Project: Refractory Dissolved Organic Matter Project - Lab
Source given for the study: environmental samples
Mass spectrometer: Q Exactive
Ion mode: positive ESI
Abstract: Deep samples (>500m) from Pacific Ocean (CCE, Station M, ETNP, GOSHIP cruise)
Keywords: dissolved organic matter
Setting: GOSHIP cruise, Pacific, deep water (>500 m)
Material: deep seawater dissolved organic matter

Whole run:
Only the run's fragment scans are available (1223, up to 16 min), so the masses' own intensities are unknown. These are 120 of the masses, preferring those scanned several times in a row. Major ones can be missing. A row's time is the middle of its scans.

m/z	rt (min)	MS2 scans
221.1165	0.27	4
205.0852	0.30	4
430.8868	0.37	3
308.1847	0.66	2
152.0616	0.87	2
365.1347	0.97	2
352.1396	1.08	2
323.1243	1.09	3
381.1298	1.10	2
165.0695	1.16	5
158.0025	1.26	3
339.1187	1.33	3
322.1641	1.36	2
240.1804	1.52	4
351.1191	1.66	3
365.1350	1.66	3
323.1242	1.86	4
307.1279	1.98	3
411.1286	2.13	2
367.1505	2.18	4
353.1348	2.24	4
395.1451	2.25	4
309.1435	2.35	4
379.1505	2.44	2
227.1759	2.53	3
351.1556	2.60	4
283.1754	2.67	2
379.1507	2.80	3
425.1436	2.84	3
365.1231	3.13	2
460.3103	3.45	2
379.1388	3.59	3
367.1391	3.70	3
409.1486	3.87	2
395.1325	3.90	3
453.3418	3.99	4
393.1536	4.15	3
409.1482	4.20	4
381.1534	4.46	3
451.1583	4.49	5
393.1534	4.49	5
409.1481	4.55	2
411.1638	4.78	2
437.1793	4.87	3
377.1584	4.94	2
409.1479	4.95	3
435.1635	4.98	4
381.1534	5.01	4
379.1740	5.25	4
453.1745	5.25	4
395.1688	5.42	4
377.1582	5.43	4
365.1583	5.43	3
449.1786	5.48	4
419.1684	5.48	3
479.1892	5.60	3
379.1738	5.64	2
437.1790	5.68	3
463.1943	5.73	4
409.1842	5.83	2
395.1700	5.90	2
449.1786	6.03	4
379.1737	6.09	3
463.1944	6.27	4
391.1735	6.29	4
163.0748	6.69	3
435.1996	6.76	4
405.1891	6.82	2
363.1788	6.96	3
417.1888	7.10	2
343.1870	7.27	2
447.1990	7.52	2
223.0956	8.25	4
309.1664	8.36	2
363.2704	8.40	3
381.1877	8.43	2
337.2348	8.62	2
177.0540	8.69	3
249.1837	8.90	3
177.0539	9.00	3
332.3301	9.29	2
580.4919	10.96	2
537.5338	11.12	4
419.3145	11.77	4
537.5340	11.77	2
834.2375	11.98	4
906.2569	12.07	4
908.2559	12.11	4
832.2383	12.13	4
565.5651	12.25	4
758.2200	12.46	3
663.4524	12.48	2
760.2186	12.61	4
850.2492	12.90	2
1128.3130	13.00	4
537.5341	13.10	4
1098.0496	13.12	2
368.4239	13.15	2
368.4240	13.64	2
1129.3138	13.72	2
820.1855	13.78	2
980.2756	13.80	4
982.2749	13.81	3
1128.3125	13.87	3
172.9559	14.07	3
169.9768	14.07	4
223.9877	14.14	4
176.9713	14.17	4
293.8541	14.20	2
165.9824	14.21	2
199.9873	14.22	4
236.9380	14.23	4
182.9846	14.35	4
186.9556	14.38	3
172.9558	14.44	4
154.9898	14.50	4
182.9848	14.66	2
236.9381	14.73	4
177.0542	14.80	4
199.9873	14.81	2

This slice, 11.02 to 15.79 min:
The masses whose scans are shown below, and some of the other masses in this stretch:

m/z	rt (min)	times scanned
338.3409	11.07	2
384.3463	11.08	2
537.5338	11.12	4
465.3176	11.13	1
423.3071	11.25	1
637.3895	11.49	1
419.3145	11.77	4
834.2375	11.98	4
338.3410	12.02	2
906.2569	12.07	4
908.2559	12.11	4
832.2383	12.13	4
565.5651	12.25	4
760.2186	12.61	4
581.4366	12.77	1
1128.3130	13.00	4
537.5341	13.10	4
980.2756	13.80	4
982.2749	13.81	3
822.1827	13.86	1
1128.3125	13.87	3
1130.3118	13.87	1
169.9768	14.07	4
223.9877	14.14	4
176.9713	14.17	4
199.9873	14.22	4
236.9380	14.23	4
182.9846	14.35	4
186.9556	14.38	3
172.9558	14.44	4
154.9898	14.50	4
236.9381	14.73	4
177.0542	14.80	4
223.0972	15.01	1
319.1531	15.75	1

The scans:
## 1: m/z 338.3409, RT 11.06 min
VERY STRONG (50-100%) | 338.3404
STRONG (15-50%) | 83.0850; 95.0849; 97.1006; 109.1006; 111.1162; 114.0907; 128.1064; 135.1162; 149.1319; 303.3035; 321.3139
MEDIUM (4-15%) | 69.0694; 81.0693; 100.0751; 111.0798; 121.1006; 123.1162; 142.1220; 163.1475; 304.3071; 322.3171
Composition C22H44NO+; not identified further. Class: Fatty Acyls. Possibly formed in the source.
Assigned peaks:
  69.0694 C5H9+
  81.0693 C6H9+
  83.0850 C6H11+
  95.0849 C7H11+
  97.1006 C7H13+
  100.0751 C5H10NO+
  109.1006 C8H13+
  111.0798 C7H11O+
  111.1162 C8H15+
  114.0907 C6H12NO+
  121.1006 C9H13+
  123.1162 C9H15+
  128.1064 C7H14NO+
  135.1162 C10H15+
  142.1220 C8H16NO+
  149.1319 C11H17+
  163.1475 C12H19+
  303.3035 C22H39+ (H2O + NH3 lost)
  321.3139 C22H41O+ (NH3 lost)
  338.3404 C22H44NO+ (precursor)

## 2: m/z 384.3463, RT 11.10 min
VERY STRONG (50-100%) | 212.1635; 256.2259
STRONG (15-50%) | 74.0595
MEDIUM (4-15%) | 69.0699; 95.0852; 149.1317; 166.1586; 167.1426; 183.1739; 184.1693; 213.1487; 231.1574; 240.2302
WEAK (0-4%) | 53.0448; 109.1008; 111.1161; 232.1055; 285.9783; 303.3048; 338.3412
C23H46NO3+; most likely C23H45NO3 as [M+H]+. No structure assigned. Class: Fatty Acyls.
Possible structures for C23H45NO3 [M+H]+ (probability):
  CCCCCCCCCCCNC(=O)CCCCCCCCCCC(=O)O (in silico) (12%)
  11-(dodecanoylamino)undecanoic acid, CCCCCCCCCCCC(=O)NCCCCCCCCCCC(=O)O (5%)
  other (83%)
Assigned peaks:
  69.0699 C5H9+
  74.0595 C3H8NO+
  95.0852 C7H11+
  149.1317 C11H17+
  166.1586 C11H20N+
  167.1426 C11H19O+
  183.1739 C12H23O+
  184.1693 C11H22NO+
  212.1635 C12H22NO2+
  240.2302 C15H30NO+
  256.2259 C15H30NO2+

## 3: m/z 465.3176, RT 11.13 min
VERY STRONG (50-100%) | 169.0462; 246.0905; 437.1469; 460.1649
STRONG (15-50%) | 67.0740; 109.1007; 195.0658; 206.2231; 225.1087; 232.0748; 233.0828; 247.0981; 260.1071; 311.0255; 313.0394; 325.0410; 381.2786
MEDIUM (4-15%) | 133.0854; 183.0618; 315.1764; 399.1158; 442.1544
Fragments with one fitting formula: 133.0854 C6H13O3+, 109.1007 C8H13+. Formula: undetermined. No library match.

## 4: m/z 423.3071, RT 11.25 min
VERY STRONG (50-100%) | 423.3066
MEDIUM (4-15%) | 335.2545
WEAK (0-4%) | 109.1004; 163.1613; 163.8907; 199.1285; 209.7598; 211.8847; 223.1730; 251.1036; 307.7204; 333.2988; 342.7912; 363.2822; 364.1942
Ion formula probably C23H44NaO5+.

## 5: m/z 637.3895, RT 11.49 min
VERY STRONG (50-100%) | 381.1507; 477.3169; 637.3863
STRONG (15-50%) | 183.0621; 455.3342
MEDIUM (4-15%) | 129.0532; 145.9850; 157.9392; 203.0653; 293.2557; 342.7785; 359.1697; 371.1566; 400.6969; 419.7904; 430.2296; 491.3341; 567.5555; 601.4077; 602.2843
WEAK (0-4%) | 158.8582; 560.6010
C33H58NaO10+; most likely C33H58O10 as [M+Na]+. No structure assigned. Class: Glycerolipids.
Possible structures for C33H58O10 [M+Na]+ (probability):
  CCCCCCCCCCCCCCCC(=O)OCC(COC(=O)CCCCC(=O)OC)OC(=O)CCCCC(=O)OC (51%)
  C=C(CCCCCCCCCCCCCC)OOCC(COC(=O)CCCCC(=O)OC)OC(=O)CCCCC(=O)OC (12%)
  other (37%)
Assigned peaks:
  129.0532 C6H9O3+
  183.0621 C7H12NaO4+
  381.1507 C17H26NaO8+
  455.3342 C26H47O6+
  491.3341 C29H47O6+
  637.3863 C33H58NaO10+ (precursor)

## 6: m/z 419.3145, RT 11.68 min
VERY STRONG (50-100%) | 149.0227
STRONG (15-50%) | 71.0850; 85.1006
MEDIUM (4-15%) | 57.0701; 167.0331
Level 4: C26H43O4+.
Assigned peaks:
  57.0701 C4H9+
  71.0850 C5H11+
  85.1006 C6H13+
  149.0227 C8H5O3+
  167.0331 C8H7O4+

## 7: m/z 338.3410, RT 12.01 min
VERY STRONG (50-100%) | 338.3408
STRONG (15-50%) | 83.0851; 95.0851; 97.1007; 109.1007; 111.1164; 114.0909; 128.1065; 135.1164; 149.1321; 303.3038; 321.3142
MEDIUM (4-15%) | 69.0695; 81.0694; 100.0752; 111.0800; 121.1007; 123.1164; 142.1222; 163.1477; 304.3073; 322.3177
C22H44NO+; most likely C22H43NO as [M+H]+. No structure assigned. Class: Fatty Acyls.
Assigned peaks:
  69.0695 C5H9+
  81.0694 C6H9+
  83.0851 C6H11+
  95.0851 C7H11+
  97.1007 C7H13+
  100.0752 C5H10NO+
  109.1007 C8H13+
  111.0800 C7H11O+
  111.1164 C8H15+
  114.0909 C6H12NO+
  121.1007 C9H13+
  123.1164 C9H15+
  128.1065 C7H14NO+
  135.1164 C10H15+
  142.1222 C8H16NO+
  149.1321 C11H17+
  163.1477 C12H19+
  303.3038 C22H39+ (H2O + NH3 lost)
  321.3142 C22H41O+ (NH3 lost)
  338.3408 C22H44NO+ (precursor)

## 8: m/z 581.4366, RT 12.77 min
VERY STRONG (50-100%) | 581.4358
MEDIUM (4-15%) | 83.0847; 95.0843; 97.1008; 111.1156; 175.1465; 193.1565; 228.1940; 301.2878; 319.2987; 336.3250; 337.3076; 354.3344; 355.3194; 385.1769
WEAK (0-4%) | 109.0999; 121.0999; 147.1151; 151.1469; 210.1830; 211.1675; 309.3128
Fragments with one fitting formula: 151.1469 C11H19+, 97.1008 C7H13+, 83.0847 C6H11+. Formula: undetermined. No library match.

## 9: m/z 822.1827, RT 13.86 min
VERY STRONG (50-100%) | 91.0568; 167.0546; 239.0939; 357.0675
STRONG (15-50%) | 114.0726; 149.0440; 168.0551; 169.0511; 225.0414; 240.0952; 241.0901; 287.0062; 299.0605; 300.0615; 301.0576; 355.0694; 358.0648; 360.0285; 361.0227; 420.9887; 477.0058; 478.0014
Fragments with one fitting formula: 149.0440 C5H9O5+. Formula: undetermined. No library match.

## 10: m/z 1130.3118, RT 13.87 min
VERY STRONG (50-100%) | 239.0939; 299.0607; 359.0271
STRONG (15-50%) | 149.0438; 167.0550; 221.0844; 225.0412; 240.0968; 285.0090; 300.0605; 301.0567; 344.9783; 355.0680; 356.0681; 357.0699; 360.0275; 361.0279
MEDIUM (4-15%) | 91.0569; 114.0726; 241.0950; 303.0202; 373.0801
Reads as siloxane background ion.

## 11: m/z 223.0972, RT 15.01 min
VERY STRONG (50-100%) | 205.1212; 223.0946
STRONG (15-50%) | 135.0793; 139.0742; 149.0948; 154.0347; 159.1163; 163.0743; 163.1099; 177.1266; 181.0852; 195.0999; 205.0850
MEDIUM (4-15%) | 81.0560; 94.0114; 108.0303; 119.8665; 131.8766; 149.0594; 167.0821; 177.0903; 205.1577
Mass differences fit C2H2O to 181.0852. Fragments with one fitting formula: 159.1163 C12H15+. Formula: undetermined. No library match.

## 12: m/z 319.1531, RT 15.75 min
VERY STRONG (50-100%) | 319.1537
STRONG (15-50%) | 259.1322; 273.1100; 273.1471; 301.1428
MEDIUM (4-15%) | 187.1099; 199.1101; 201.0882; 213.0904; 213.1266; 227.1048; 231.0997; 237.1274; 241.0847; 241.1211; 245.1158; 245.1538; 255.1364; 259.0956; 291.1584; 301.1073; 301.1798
C18H23O5+; most likely C18H22O5 as [M+H]+. No structure assigned.
Assigned peaks:
  187.1099 C13H15O+
  199.1101 C14H15O+
  213.0904 C14H13O2+
  213.1266 C15H17O+
  227.1048 C15H15O2+ (C3H8O3 lost)
  231.0997 C14H15O3+ (C4H8O2 lost)
  241.0847 C15H13O3+
  241.1211 C16H17O2+ (C2H6O3 lost)
  245.1158 C15H17O3+ (C3H6O2 lost)
  255.1364 C17H19O2+ (CH2O2 + H2O lost)
  259.0956 C15H15O4+ (C3H8O lost)
  259.1322 C16H19O3+ (C2H4O2 lost)
  273.1100 C16H17O4+ (C2H6O lost)
  273.1471 C17H21O3+ (CH2O2 lost)
  291.1584 C17H23O4+ (CO lost)
  301.1428 C18H21O4+ (H2O lost)
  319.1537 C18H23O5+ (precursor)

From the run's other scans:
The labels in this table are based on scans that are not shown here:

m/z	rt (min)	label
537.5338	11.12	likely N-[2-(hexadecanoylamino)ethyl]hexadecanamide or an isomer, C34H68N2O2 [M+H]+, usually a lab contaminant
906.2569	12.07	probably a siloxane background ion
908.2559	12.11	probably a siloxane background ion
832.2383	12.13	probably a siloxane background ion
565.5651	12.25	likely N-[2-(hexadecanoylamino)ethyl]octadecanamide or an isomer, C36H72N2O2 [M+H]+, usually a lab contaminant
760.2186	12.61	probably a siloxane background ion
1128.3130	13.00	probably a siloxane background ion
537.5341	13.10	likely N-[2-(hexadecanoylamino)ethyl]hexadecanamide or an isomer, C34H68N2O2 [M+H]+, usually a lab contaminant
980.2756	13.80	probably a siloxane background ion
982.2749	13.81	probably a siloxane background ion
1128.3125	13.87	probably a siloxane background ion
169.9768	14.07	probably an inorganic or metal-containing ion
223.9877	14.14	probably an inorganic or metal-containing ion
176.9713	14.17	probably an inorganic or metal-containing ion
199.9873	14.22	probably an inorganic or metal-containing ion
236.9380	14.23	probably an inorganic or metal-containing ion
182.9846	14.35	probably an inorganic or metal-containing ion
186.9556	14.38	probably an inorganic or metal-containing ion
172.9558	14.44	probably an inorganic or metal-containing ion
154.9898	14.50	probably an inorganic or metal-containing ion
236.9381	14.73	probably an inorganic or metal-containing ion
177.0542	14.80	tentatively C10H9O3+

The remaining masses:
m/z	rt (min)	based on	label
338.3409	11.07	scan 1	C22H44NO+
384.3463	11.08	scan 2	probably C23H45NO3 [M+H]+
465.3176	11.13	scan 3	not assigned
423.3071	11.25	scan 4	tentatively C23H44NaO5+
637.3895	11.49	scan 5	probably C33H58O10 [M+Na]+
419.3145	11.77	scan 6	C26H43O4+
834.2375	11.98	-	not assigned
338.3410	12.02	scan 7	probably C22H43NO [M+H]+
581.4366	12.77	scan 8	not assigned
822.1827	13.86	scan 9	not assigned
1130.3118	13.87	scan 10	probably a siloxane background ion
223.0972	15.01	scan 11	not assigned
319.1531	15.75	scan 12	probably C18H22O5 [M+H]+